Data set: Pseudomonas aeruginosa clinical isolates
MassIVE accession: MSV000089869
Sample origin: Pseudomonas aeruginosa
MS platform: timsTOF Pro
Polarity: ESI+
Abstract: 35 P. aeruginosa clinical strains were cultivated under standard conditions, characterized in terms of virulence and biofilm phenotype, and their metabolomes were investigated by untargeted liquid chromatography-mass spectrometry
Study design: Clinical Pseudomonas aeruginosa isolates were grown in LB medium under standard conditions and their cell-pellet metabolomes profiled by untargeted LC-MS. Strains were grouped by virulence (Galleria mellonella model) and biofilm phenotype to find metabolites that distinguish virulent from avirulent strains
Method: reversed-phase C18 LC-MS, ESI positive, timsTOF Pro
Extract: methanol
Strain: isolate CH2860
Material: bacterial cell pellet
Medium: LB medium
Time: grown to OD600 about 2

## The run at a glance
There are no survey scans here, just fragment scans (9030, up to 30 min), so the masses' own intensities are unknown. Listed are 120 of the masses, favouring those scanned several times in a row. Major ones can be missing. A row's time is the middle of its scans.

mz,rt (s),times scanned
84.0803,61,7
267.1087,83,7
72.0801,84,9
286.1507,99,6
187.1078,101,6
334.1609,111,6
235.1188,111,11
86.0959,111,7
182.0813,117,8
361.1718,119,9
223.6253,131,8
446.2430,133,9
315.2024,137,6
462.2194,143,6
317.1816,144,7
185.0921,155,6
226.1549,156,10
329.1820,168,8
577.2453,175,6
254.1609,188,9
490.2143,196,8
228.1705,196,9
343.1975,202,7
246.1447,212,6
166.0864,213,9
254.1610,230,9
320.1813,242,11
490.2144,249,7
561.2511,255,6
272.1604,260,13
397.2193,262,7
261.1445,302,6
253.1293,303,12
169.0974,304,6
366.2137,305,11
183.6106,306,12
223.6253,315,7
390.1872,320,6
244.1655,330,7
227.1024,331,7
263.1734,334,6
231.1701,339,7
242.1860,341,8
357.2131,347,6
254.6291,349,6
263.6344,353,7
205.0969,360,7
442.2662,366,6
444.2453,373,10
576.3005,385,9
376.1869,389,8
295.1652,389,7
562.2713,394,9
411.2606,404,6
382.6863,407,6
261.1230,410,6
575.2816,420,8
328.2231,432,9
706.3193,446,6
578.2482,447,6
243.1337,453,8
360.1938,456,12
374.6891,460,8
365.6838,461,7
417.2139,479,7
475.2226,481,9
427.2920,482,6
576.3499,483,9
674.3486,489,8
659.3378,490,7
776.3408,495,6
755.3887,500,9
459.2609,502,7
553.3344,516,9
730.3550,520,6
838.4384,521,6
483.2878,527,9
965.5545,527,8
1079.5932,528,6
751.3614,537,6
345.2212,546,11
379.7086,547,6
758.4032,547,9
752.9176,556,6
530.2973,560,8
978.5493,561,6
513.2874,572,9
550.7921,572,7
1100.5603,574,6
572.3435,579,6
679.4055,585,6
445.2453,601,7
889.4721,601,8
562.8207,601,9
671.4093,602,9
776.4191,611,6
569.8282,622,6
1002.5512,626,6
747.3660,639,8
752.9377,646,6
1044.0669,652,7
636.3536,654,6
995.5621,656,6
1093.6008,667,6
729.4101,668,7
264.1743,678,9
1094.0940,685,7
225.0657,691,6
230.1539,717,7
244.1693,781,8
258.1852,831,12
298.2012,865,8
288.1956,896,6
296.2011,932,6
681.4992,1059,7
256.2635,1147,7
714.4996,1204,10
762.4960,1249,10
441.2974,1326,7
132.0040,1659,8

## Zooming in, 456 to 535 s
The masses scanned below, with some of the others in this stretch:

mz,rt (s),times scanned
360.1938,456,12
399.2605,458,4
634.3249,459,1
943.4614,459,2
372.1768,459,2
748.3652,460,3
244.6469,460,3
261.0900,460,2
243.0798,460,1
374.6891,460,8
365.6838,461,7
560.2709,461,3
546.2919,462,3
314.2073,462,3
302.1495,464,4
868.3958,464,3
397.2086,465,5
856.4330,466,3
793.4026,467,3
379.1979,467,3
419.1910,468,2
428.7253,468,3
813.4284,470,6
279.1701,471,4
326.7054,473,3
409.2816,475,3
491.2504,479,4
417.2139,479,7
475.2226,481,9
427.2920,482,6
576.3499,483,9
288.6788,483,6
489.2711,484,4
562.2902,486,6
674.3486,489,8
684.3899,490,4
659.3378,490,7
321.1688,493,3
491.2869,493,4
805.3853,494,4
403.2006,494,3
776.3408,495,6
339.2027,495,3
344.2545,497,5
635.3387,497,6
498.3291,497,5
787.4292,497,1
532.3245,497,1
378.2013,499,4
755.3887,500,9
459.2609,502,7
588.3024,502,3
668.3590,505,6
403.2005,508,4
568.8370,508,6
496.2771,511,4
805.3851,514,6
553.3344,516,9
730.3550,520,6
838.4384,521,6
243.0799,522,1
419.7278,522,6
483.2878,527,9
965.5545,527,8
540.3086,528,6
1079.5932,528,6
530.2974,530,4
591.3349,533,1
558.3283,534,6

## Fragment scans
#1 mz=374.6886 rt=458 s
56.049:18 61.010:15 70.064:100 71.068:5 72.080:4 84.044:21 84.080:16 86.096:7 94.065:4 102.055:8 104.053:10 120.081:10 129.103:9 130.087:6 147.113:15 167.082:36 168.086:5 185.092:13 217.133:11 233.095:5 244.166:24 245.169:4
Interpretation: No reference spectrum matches. No confident formula. Fragments with one fitting formula: 167.082 C8H11N2O2+, 84.080 C5H10N+, 84.044 C4H6NO+, 70.064 C4H8N+, 56.049 C3H6N+.

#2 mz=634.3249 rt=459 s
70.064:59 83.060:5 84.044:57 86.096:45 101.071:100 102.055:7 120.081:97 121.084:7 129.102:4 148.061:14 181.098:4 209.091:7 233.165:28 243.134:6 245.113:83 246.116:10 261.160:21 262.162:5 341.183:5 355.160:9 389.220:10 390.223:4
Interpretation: Best ion formula, uncertain: C30H45N6O9+. What was isolated is the M+1 isotope of that ion. (p = 0.55)

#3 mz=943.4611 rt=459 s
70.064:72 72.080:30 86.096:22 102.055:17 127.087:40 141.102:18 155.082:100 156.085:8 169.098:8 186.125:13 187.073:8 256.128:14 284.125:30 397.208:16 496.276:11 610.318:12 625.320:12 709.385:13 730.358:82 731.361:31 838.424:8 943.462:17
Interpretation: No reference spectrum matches. No confident formula. Fragments with one fitting formula: 141.102 C7H13N2O+, 127.087 C6H11N2O+, 86.096 C5H12N+, 72.080 C4H10N+, 70.064 C4H8N+.

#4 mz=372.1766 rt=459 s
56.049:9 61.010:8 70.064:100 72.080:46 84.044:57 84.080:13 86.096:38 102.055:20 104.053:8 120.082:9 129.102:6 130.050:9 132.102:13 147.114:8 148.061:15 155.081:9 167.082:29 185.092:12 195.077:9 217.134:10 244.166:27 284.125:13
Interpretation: Best ion formula, uncertain: C16H26N3O7+. (p = 0.51)

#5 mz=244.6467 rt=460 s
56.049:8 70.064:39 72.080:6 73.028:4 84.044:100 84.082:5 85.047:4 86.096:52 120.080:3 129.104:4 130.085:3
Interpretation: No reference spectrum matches. No confident formula.

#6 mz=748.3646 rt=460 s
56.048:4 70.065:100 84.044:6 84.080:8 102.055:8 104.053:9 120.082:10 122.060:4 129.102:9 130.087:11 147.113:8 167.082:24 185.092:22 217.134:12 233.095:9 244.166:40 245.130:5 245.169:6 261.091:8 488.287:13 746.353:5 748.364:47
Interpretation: Likely CSCCC(NC(=O)C(N)CCC(=O)O)C(=O)N1CCCC1C(=O)NC(Cc1ccccc1)C(=O)N1CCCC1C(=O)NC(CCCCN)C(=O)O or a close isomer (C35H53N7O9S, [M+H]+). (p = 0.72) Class: Polypeptides.

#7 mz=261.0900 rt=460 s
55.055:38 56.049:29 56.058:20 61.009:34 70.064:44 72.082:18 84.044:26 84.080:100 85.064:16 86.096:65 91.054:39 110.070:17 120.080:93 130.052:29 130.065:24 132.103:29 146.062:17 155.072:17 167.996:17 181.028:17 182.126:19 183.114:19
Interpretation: Best ion formula, uncertain: C10H17N2O4S+. This ion alone may not settle the call. (p = 0.76)

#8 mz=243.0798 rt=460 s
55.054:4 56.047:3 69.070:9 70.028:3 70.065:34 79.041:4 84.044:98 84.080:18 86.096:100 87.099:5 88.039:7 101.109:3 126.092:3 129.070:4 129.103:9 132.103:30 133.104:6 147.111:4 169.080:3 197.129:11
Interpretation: C10H15N2O3S+; most likely C10H14N2O3S as [M+H]+. No structure assigned. This scan alone may not settle the call. (p = 0.70)

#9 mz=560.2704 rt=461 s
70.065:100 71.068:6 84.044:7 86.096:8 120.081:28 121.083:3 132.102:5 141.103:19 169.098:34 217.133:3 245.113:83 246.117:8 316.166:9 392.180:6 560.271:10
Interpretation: Likely CC(N)C(=O)N1CCCC1C(=O)NC(Cc1ccccc1)C(=O)N1CCCC1C(=O)NC(CCC(=O)O)C(=O)O or a close isomer (C27H37N5O8, [M+H]+). (p = 0.76) Class: Polypeptides.

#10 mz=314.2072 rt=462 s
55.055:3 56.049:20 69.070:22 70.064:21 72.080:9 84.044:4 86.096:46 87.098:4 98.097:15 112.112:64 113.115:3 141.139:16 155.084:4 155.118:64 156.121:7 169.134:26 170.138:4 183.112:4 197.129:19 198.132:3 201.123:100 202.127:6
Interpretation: C15H28N3O4+; most likely C15H27N3O4 as [M+H]+. No structure assigned. (p = 0.77) Class: Carboxylic acids and derivatives.

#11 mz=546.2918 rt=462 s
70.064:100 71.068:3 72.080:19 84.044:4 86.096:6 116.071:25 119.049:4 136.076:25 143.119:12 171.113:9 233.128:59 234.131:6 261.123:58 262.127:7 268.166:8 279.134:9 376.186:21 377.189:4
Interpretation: Tentatively CC(N)C(=O)NC(C(=O)N1CCCC1C(=O)NC(Cc1ccc(O)cc1)C(=O)N1CCCC1C(=O)O)C(C)C or a related isomer (C27H39N5O7, [M+H]+). (p = 0.57) Class: Polypeptides.

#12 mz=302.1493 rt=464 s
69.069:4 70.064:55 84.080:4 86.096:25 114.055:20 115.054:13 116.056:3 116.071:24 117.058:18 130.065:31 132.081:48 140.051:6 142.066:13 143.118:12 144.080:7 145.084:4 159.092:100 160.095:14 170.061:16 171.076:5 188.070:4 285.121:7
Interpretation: Likely trp-pro, NC(Cc1c[nH]c2ccccc12)C(=O)N1CCCC1C(=O)O or a close isomer (C16H19N3O3, [M+H]+). (p = 0.86). Class: Carboxylic acids and derivatives.
Possible structures for C16H19N3O3 [M+H]+ (probability):
0.48 trp-pro, NC(Cc1c[nH]c2ccccc12)C(=O)N1CCCC1C(=O)O
0.52 none of these

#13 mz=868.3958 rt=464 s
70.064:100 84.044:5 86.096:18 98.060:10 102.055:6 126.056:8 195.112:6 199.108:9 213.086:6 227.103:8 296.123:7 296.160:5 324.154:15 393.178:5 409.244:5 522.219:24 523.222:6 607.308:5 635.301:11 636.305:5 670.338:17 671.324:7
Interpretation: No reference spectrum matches. No confident formula. Fragments with one fitting formula: 126.056 C6H8NO2+, 102.055 C4H8NO2+, 86.096 C5H12N+, 84.044 C4H6NO+, 70.064 C4H8N+.

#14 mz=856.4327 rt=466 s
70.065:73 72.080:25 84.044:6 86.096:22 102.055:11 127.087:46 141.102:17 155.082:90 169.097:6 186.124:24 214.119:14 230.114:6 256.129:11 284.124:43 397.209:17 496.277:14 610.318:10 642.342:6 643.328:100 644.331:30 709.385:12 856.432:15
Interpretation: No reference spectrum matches. No confident formula. Fragments with one fitting formula: 155.082 C7H11N2O2+, 127.087 C6H11N2O+, 86.096 C5H12N+, 72.080 C4H10N+, 70.065 C4H8N+.

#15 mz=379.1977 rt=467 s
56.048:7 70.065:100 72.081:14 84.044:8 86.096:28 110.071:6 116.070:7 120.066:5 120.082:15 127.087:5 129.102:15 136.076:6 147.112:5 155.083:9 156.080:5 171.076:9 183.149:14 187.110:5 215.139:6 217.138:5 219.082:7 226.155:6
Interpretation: Best ion formula, uncertain: C18H27N4O5+. This scan alone may not settle the call. (p = 0.78)

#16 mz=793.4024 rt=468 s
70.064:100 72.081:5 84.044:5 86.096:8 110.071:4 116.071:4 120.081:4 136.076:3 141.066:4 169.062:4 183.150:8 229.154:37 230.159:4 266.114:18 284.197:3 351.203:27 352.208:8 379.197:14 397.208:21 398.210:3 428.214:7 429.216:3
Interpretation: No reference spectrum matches. No confident formula. Fragments with one fitting formula: 86.096 C5H12N+, 84.044 C4H6NO+, 70.064 C4H8N+.

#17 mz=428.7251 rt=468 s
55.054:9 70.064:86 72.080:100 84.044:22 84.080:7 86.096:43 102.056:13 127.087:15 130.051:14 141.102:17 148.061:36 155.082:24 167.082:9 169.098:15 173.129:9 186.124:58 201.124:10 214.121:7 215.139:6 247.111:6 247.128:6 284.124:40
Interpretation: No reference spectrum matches. No confident formula. Fragments with one fitting formula: 141.102 C7H13N2O+, 86.096 C5H12N+, 84.044 C4H6NO+, 72.080 C4H10N+, 70.064 C4H8N+.

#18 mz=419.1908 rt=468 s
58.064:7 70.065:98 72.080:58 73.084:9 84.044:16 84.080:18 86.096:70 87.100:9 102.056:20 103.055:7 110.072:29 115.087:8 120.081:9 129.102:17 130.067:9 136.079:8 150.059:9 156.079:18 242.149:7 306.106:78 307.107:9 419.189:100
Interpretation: C18H28N4NaO6+; most likely C18H28N4O6 as [M+Na]+. No structure assigned. (p = 0.79) Class: Polypeptides. This ion alone may not settle the call.

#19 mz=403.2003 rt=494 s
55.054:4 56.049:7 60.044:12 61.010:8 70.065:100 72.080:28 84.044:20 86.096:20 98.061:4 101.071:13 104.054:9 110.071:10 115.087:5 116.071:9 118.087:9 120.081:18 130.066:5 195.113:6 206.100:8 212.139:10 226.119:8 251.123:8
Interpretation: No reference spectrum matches. Formula candidates: C17H31N4O5S+, score 0.12. Fragments with one fitting formula: 120.081 C8H10N+, 86.096 C5H12N+, 84.044 C4H6NO+, 72.080 C4H10N+, 70.065 C4H8N+.

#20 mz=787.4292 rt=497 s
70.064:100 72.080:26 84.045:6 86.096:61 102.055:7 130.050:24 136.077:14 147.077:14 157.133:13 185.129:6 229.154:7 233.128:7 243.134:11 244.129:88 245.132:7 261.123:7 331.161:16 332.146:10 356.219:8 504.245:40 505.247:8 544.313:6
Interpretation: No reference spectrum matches. No confident formula. Fragments with one fitting formula: 147.077 C5H11N2O3+, 130.050 C5H8NO3+, 86.096 C5H12N+, 72.080 C4H10N+, 70.064 C4H8N+.

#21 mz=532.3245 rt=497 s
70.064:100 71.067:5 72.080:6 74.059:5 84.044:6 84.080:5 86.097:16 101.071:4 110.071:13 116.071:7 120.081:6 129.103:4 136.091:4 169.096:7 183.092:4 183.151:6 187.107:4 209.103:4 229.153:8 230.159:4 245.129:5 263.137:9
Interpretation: Best ion formula, uncertain: C26H42N7O5+. This spectrum alone may not be enough to confirm it. (p = 0.66)

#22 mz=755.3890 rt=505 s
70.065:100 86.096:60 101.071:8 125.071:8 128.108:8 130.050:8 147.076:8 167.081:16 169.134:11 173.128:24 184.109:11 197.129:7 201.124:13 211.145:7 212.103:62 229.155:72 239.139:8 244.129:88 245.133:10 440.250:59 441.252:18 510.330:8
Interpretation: C33H55N8O12+; most likely C33H54N8O12 as [M+H]+. No structure assigned. (p = 0.91) Class: Peptidomimetics. This scan alone may not settle the call.

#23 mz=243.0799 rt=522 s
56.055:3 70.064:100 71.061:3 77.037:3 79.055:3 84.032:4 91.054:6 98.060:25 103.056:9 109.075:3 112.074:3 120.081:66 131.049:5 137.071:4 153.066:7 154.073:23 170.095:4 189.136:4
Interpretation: Best ion formula, uncertain: C10H15N2O3S+. This spectrum alone may not be enough to confirm it. (p = 0.54)

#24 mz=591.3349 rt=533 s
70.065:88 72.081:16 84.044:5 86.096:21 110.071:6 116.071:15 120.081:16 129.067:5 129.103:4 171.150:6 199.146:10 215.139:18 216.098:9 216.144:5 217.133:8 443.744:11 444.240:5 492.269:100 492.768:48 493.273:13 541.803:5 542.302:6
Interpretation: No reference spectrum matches. No confident formula. Fragments with one fitting formula: 120.081 C8H10N+, 116.071 C5H10NO2+, 86.096 C5H12N+, 72.081 C4H10N+, 70.065 C4H8N+.

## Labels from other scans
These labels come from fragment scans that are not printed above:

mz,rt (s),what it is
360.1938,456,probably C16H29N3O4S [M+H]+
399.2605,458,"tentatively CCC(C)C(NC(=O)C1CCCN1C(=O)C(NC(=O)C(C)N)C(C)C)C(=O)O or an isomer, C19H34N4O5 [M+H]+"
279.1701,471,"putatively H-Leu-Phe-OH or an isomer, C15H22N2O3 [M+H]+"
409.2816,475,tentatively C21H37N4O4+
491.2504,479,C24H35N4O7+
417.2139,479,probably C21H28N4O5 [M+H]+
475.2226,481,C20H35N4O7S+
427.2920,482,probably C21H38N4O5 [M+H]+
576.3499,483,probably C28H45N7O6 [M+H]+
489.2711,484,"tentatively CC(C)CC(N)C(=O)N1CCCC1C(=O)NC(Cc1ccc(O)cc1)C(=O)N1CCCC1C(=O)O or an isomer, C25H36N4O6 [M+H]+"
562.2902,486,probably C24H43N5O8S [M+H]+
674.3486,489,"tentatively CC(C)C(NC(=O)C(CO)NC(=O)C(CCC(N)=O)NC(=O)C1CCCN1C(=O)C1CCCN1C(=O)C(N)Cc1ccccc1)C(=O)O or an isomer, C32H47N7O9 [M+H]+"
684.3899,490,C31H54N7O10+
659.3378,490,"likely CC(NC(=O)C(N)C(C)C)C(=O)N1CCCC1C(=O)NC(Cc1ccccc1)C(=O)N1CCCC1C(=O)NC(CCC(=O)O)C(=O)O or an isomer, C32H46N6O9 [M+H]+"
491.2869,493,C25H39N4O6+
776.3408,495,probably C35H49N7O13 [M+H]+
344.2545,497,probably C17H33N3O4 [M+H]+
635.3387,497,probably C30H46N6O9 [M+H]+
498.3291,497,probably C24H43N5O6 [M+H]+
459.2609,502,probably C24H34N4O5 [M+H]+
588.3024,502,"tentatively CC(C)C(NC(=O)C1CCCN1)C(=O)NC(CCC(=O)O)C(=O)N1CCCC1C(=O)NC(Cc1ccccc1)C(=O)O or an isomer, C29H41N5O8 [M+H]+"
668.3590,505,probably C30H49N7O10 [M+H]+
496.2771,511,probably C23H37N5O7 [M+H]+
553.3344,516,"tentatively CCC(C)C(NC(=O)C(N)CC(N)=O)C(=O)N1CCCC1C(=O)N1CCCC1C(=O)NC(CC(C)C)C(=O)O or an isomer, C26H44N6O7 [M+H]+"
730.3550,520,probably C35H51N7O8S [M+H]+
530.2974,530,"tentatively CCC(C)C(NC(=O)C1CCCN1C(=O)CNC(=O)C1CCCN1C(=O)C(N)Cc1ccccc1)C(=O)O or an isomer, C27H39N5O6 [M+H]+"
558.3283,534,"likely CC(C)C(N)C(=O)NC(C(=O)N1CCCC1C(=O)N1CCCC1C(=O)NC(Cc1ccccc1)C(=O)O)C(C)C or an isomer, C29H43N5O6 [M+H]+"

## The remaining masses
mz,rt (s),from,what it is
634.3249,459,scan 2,perhaps an isotope peak of C30H45N6O9+
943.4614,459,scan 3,unknown
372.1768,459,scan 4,tentatively C16H26N3O7+
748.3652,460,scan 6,"likely CSCCC(NC(=O)C(N)CCC(=O)O)C(=O)N1CCCC1C(=O)NC(Cc1ccccc1)C(=O)N1CCCC1C(=O)NC(CCCCN)C(=O)O or an isomer, C35H53N7O9S [M+H]+"
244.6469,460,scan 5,unknown
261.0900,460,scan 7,tentatively C10H17N2O4S+
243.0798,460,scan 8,probably C10H14N2O3S [M+H]+
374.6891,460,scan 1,unknown
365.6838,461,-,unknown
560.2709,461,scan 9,"likely CC(N)C(=O)N1CCCC1C(=O)NC(Cc1ccccc1)C(=O)N1CCCC1C(=O)NC(CCC(=O)O)C(=O)O or an isomer, C27H37N5O8 [M+H]+"
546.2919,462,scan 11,"tentatively CC(N)C(=O)NC(C(=O)N1CCCC1C(=O)NC(Cc1ccc(O)cc1)C(=O)N1CCCC1C(=O)O)C(C)C or an isomer, C27H39N5O7 [M+H]+"
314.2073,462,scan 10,probably C15H27N3O4 [M+H]+
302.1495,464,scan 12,"likely trp-pro or an isomer, C16H19N3O3 [M+H]+"
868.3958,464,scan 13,unknown
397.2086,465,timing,probably [M+H]+ of the molecule that gives 419.1910 (C18H28N4O6)
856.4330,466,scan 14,unknown
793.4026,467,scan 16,unknown
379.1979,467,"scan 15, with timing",probably [M+H-H2O]+ of the molecule that gives 419.1910 (C18H28N4O6)
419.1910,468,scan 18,probably C18H28N4O6 [M+Na]+
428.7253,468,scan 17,unknown
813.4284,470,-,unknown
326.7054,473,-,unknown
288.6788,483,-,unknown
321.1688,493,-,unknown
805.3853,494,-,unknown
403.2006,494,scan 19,unknown
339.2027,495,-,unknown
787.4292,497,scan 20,unknown
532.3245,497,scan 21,tentatively C26H42N7O5+
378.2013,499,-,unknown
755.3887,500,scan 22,probably C33H54N8O12 [M+H]+
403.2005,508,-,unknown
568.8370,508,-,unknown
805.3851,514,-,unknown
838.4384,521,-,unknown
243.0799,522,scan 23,tentatively C10H15N2O3S+
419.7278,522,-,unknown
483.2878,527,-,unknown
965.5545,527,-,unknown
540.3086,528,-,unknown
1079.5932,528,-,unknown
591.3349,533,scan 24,unknown

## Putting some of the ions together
- At 468 s, 3 masses probably come from one molecule, C18H28N4O6: 419.1910 [M+Na]+, 397.2086 [M+H]+ and 379.1979 [M+H-H2O]+.